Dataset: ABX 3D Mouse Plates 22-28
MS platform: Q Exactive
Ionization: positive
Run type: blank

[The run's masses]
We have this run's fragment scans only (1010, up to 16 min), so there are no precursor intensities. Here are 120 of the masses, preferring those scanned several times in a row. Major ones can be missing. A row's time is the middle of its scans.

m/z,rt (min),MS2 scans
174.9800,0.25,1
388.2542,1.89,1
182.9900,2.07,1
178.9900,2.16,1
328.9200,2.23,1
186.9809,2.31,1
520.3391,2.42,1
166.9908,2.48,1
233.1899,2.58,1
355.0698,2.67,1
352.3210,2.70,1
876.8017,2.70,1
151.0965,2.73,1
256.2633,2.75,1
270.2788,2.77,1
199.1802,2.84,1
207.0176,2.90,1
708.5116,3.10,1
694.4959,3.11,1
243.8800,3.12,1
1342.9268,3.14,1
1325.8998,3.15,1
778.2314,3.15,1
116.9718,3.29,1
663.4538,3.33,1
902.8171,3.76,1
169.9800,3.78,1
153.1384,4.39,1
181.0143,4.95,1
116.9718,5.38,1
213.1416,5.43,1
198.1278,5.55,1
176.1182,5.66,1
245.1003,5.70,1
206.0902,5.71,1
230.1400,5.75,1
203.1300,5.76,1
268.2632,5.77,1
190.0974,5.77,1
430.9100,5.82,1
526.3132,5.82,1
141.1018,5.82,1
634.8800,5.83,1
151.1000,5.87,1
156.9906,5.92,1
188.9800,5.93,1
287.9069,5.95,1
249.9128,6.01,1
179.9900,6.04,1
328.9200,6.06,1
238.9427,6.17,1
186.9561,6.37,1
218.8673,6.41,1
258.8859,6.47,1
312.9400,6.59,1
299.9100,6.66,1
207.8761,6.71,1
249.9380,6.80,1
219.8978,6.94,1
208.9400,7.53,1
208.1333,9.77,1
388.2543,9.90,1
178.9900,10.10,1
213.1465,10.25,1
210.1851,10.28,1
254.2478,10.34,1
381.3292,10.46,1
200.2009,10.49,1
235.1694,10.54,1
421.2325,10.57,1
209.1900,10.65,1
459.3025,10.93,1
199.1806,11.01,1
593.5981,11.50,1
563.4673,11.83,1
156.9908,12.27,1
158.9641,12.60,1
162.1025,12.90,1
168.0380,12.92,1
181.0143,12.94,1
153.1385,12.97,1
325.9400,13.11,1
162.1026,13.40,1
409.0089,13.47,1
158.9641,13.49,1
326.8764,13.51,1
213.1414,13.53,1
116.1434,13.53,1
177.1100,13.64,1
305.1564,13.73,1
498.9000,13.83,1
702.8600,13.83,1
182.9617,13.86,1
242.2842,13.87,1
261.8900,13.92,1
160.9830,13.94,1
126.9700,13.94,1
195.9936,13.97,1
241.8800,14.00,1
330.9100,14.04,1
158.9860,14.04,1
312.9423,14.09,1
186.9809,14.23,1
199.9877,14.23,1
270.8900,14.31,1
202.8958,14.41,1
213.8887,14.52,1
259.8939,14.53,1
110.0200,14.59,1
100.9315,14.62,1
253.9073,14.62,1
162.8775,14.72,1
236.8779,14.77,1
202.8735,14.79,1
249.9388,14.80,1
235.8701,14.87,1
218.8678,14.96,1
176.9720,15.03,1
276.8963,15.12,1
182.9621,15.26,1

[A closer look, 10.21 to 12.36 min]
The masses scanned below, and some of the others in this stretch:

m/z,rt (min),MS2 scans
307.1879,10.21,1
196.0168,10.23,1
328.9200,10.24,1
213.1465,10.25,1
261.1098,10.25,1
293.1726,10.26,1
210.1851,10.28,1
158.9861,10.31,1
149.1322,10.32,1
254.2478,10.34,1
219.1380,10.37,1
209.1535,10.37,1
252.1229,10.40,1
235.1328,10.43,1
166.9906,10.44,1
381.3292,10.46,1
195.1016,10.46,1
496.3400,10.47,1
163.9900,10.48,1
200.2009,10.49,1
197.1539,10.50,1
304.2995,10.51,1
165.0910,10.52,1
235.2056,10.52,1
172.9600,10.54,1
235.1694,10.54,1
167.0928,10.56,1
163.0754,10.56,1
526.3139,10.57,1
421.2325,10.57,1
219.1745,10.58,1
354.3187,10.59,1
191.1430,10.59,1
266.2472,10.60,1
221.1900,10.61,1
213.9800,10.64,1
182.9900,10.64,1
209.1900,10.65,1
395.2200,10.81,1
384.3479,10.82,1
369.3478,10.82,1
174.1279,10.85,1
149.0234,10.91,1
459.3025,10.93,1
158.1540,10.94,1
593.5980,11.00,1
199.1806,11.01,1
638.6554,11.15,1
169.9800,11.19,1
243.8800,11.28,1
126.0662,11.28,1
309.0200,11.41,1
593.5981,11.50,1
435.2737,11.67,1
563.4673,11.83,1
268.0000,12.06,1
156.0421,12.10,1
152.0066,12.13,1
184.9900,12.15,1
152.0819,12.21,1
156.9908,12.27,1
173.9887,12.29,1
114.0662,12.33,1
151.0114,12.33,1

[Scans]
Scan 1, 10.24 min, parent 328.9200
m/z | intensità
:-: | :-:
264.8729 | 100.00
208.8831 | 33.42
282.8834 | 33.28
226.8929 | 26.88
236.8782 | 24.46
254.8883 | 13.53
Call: Likely inorganic or metal-containing ion.

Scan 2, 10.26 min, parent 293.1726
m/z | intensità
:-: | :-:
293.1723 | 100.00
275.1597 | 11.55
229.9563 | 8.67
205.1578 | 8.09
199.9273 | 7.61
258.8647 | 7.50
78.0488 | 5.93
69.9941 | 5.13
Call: Tentative composition C15H26NaO4+. A better scan would help confirm this.

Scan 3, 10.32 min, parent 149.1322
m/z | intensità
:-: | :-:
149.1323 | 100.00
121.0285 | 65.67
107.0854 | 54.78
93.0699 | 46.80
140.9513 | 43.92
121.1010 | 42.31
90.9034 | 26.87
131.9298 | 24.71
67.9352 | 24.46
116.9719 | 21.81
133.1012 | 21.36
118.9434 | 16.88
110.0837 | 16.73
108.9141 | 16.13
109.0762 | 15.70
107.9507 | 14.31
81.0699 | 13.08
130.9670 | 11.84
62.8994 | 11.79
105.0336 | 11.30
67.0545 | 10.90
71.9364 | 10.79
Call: The ion is C11H17+.

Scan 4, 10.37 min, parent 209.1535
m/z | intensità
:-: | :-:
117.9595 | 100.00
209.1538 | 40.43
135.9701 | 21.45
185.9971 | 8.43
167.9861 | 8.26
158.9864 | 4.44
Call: Tentative composition C13H21O2+. A better scan would help confirm this. Some main peaks are unassigned, so the spectrum may be mixed.

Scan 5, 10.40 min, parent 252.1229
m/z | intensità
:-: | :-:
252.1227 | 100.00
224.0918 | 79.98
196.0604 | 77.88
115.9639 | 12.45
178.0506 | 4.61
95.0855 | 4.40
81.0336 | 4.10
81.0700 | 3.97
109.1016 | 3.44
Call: [M+H]+ of C13H17NO4, probably CCOC(=O)c1cc(C(=O)OCC)c(C)nc1C.
Possible structures for C13H17NO4 [M+H]+ (probability):
  CCOC(=O)c1cc(C(=O)OCC)c(C)nc1C, p=0.72
  diethyl 2-ethylpyridine-3,5-dicarboxylate, CCOC(=O)c1cnc(CC)c(C(=O)OCC)c1, p=0.08
  none of these, p=0.20
Peaks:
  252.1227 = C13H18NO4+ (precursor)
  224.0918 = C11H14NO4+ (C2H4 lost)
  196.0604 = C9H10NO4+ (C4H8 lost)
  178.0506 = C9H8NO3+ (C4H10O lost)
  109.1016 = C8H13+ (C5H5NO4 lost)
  95.0855 = C7H11+ (C6H7NO4 lost)
  81.0700 = C6H9+ (C7H9NO4 lost)
  81.0336 = C5H5O+ (C8H13NO3 lost)

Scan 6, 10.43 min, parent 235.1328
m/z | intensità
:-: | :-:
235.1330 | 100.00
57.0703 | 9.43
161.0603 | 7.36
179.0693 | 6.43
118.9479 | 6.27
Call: Ion C14H19O3+, likely [M+H]+ of C14H18O3; structure open.
Possible structures for C14H18O3 [M+H]+ (probability):
  butyl 3-methyl-3-phenyloxirane-2-carboxylate, CCCCOC(=O)C1OC1(C)c1ccccc1, p=0.10
  7-tert-butyl-5,8-dihydroxy-3,4-dihydro-2H-naphthalen-1-one, CC(C)(C)c1cc(O)c2c(c1O)C(=O)CCC2, p=0.06
  butyl 4-prop-2-enoxybenzoate, C=CCOc1ccc(C(=O)OCCCC)cc1, p=0.04
  none of these, p=0.80
Peaks:
  235.1330 = C14H19O3+ (precursor)
  179.0693 = C10H11O3+ (C4H8 lost)
  161.0603 = C10H9O2+ (C4H10O lost)
  57.0703 = C4H9+ (C10H10O3 lost)

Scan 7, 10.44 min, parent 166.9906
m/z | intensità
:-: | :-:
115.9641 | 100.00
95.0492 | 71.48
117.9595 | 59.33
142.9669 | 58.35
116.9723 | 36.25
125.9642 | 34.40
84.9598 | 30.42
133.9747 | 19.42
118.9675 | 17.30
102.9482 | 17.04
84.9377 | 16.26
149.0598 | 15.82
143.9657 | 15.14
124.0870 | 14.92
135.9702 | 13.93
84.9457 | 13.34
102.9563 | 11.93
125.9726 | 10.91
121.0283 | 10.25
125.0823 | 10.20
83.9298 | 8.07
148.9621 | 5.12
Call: Likely inorganic or metal-containing ion.

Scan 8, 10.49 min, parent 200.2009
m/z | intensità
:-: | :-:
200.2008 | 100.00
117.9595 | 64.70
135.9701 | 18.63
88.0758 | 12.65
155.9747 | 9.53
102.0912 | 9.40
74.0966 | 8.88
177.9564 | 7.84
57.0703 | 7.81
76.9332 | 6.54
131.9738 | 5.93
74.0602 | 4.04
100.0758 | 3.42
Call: Ion C12H26NO+, likely [M+H]+ of C12H25NO; structure open.

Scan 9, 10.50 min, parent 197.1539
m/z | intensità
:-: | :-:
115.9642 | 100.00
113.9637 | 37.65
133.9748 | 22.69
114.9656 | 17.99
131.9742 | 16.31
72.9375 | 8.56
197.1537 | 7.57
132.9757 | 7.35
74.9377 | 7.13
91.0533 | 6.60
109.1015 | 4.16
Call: Tentative composition C12H21O2+. Some main peaks are unassigned, so the spectrum may be mixed.

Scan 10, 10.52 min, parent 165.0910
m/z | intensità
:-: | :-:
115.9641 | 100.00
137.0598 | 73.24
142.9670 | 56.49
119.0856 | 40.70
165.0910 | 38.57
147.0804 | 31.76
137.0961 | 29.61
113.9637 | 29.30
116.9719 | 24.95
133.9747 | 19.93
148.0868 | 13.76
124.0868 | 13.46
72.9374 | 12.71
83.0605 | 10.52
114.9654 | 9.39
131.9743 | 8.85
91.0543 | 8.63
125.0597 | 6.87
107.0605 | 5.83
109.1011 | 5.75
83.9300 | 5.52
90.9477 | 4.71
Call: Ion C10H13O2+, likely [M+H]+ of C10H12O2; structure open.

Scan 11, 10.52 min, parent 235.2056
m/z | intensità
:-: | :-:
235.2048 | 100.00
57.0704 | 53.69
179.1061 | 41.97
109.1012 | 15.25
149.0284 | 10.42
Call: The ion is C16H27O+. A better scan would help confirm this.
Peaks:
  235.2048 = C16H27O+ (precursor)
  109.1012 = C8H13+ (C8H14O lost)
  57.0704 = C4H9+ (C12H18O lost)

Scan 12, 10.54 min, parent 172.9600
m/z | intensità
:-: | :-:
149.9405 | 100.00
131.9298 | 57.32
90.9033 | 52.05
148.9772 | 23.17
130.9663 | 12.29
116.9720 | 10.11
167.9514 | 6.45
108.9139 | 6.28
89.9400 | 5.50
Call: Likely inorganic or metal-containing ion.

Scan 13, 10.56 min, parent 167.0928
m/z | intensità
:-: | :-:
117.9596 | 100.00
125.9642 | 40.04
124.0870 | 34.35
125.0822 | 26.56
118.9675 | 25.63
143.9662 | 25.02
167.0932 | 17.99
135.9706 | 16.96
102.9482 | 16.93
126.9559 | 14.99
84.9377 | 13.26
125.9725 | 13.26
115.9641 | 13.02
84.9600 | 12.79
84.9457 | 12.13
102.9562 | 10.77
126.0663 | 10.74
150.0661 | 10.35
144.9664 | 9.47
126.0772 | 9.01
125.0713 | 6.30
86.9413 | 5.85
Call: Tentative composition C7H11N4O+. The call may need more than this one scan. Some main peaks are unassigned, so the spectrum may be mixed.

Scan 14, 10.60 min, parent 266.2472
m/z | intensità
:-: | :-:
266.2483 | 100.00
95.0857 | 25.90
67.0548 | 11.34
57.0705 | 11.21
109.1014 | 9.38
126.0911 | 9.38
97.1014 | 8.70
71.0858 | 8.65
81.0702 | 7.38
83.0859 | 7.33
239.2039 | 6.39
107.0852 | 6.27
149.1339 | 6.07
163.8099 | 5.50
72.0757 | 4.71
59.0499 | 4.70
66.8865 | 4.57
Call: Tentative composition C17H32NO+.
Peaks:
  266.2483 = C17H32NO+ (precursor)
  126.0911 = C7H12NO+ (C10H20 lost)
  109.1014 = C8H13+ (C9H19NO lost)
  107.0852 = C8H11+ (C9H21NO lost)
  97.1014 = C7H13+ (C10H19NO lost)
  95.0857 = C7H11+ (C10H21NO lost)
  83.0859 = C6H11+ (C11H21NO lost)
  81.0702 = C6H9+ (C11H23NO lost)
  71.0858 = C5H11+ (C12H21NO lost)
  67.0548 = C5H7+ (C12H25NO lost)
  59.0499 = C3H7O+
  57.0705 = C4H9+

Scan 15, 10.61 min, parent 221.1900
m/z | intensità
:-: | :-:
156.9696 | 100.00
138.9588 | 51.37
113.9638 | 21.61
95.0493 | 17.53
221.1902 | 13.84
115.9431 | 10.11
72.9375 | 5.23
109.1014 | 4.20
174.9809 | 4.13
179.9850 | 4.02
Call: Likely inorganic or metal-containing ion.

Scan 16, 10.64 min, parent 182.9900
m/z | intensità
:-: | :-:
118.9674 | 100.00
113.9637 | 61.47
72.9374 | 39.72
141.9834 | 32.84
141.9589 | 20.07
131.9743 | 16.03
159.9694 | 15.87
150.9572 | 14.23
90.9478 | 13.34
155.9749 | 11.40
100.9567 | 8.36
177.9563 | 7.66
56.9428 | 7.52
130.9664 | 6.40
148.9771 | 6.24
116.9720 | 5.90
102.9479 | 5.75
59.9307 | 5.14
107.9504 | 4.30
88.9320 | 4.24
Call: Likely inorganic or metal-containing ion.

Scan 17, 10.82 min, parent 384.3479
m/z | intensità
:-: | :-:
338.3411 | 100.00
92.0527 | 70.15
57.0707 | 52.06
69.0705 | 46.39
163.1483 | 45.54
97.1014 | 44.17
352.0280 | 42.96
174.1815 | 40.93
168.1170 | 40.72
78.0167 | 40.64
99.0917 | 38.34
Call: Ion C23H46NO3+, likely [M+H]+ of C23H45NO3; structure open.
Possible structures for C23H45NO3 [M+H]+ (probability):
  Serinolamide A, CCCCCCCCCCCCCC=CCCC(=O)N(C)C(CO)COC, p=0.18
  none of these, p=0.82
Peaks:
  338.3411 = C22H44NO+ (CH2O2 lost)
  163.1483 = C12H19+
  97.1014 = C7H13+
  69.0705 = C5H9+
  57.0707 = C4H9+

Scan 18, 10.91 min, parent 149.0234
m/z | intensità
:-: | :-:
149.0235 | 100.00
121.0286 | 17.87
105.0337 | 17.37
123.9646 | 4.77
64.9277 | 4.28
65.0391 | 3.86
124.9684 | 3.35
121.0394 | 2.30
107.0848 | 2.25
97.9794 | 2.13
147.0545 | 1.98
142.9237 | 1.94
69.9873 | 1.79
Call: The ion is C8H5O3+.
Peaks:
  149.0235 = C8H5O3+ (precursor)
  121.0286 = C7H5O2+ (CO lost)
  105.0337 = C7H5O+ (CO2 lost)
  65.0391 = C5H5+ (C3O3 lost)

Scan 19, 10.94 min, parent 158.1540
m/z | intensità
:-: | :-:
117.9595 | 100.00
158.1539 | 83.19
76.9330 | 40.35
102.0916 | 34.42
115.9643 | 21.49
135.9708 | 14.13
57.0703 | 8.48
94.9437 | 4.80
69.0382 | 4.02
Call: Tentative composition C9H20NO+.

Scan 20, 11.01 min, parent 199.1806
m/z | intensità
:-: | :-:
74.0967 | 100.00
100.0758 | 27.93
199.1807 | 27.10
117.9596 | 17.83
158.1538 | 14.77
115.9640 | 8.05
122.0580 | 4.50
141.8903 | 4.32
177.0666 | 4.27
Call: Ion C11H23N2O+, likely [M+H]+ of C11H22N2O; structure open.
Possible structures for C11H22N2O [M+H]+ (probability):
  3-cyclohexyl-1,1-diethylurea, CCN(CC)C(=O)NC1CCCCC1, p=0.18
  none of these, p=0.82
Peaks:
  199.1807 = C11H23N2O+ (precursor)
  158.1538 = C9H20NO+ (C2H3N lost)
  100.0758 = C5H10NO+ (C6H13N lost)
  74.0967 = C4H12N+ (C7H11NO lost)

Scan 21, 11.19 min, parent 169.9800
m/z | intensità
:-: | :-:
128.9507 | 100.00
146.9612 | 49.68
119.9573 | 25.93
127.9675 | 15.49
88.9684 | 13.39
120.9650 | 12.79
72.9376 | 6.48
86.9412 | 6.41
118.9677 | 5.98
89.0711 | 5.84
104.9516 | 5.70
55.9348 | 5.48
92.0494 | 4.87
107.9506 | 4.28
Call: Likely inorganic or metal-containing ion.

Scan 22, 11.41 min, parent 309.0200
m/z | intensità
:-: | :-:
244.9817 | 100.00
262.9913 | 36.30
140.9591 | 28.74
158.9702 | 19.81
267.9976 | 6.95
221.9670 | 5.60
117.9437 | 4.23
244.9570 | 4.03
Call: Likely inorganic or metal-containing ion.

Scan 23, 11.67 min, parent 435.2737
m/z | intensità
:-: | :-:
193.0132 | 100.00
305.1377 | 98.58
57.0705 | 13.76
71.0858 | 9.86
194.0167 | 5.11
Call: Ion C25H39O6+, likely [M+H]+ of C25H38O6; structure open.
Possible structures for C25H38O6 [M+H]+ (probability):
  2,5-bis(2-ethylhexoxycarbonyl)benzoic acid, CCCCC(CC)COC(=O)c1ccc(C(=O)OCC(CC)CCCC)c(C(=O)O)c1, p=0.10
  2,4-Di-(2-ethylhexyl) trimellitate, CCCCC(CC)COC(=O)c1ccc(C(=O)O)c(C(=O)OCC(CC)CCCC)c1, p=0.06
  3,4-bis(2-ethylhexoxycarbonyl)benzoic acid, CCCCC(CC)COC(=O)c1ccc(C(=O)O)cc1C(=O)OCC(CC)CCCC, p=0.06
  2,5-bis(octoxycarbonyl)benzoic acid, CCCCCCCCOC(=O)c1ccc(C(=O)OCCCCCCCC)c(C(=O)O)c1, p=0.04
  none of these, p=0.74
Peaks:
  305.1377 = C17H21O5+ (C8H18O lost)
  193.0132 = C9H5O5+
  71.0858 = C5H11+
  57.0705 = C4H9+

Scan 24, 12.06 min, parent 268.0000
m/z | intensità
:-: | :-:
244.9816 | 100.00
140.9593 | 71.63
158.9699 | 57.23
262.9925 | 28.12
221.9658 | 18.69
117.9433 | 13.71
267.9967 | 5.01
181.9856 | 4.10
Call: Likely inorganic or metal-containing ion.

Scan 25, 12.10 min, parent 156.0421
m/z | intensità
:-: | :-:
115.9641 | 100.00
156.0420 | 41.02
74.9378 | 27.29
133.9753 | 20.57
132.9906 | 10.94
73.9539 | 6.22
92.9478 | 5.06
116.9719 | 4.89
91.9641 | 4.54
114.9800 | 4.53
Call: Likely inorganic or metal-containing ion.

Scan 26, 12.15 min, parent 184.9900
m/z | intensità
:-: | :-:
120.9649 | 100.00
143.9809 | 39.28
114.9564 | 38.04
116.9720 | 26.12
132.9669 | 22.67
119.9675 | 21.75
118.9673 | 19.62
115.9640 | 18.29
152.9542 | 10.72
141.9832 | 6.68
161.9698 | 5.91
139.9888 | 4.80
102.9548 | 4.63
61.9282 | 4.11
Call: Likely inorganic or metal-containing ion.

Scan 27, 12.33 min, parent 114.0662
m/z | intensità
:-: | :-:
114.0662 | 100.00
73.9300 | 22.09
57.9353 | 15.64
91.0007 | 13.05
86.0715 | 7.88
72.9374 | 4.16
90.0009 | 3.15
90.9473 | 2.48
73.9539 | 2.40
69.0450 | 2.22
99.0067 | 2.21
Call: Tentative composition C4H8N3O+.

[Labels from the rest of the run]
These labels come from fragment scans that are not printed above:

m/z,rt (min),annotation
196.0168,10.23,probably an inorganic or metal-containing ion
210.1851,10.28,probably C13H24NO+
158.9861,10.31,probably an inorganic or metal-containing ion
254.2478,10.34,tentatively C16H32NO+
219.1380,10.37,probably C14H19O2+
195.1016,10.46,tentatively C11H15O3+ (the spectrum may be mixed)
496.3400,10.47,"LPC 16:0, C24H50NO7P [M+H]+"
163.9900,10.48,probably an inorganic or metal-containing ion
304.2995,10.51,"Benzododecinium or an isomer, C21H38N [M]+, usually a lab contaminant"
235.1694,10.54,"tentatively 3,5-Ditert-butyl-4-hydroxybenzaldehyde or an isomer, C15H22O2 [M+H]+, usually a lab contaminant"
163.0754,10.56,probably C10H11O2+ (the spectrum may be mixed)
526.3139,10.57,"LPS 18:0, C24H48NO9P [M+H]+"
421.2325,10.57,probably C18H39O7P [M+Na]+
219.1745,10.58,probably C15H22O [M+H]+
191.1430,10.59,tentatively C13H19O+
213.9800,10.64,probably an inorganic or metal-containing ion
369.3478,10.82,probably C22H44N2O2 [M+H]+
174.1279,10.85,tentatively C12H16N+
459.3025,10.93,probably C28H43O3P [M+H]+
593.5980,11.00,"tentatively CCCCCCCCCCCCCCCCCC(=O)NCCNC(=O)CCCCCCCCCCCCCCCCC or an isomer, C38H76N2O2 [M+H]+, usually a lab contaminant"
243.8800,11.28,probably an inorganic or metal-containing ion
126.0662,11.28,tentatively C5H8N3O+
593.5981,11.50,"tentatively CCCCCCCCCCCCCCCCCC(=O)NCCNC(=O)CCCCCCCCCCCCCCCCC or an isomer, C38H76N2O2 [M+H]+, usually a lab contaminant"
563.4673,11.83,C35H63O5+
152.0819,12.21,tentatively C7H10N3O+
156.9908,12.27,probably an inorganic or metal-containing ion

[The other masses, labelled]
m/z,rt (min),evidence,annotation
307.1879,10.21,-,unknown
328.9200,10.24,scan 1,probably an inorganic or metal-containing ion
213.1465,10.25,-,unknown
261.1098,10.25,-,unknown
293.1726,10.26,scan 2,tentatively C15H26NaO4+
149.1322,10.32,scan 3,probably C11H17+
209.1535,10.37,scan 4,tentatively C13H21O2+ (the spectrum may be mixed)
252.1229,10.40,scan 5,"likely CCOC(=O)c1cc(C(=O)OCC)c(C)nc1C, C13H17NO4 [M+H]+"
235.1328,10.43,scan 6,probably C14H18O3 [M+H]+
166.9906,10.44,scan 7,probably an inorganic or metal-containing ion
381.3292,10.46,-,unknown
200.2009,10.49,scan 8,probably C12H25NO [M+H]+
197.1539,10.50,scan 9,tentatively C12H21O2+ (the spectrum may be mixed)
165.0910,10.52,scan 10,probably C10H12O2 [M+H]+
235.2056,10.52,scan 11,probably C16H27O+
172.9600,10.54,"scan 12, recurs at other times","probably an inorganic or metal-containing ion (perhaps background, or a peak's tail)"
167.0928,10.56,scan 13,tentatively C7H11N4O+ (the spectrum may be mixed)
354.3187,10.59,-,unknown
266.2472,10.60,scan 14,tentatively C17H32NO+
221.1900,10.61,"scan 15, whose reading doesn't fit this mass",unknown
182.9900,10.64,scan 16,probably an inorganic or metal-containing ion
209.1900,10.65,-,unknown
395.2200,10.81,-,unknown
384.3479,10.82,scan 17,probably C23H45NO3 [M+H]+
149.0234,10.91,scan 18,C8H5O3+
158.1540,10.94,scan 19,tentatively C9H20NO+
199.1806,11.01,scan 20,probably C11H22N2O [M+H]+
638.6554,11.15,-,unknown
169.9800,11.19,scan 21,probably an inorganic or metal-containing ion
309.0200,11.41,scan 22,probably an inorganic or metal-containing ion
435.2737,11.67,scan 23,probably C25H38O6 [M+H]+
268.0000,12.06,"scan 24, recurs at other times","probably an inorganic or metal-containing ion (perhaps background, or a peak's tail)"
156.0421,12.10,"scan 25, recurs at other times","probably an inorganic or metal-containing ion (perhaps background, or a peak's tail)"
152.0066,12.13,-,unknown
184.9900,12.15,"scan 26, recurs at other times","probably an inorganic or metal-containing ion (perhaps background, or a peak's tail)"
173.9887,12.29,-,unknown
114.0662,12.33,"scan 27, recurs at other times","tentatively C4H8N3O+ (perhaps background, or a peak's tail)"
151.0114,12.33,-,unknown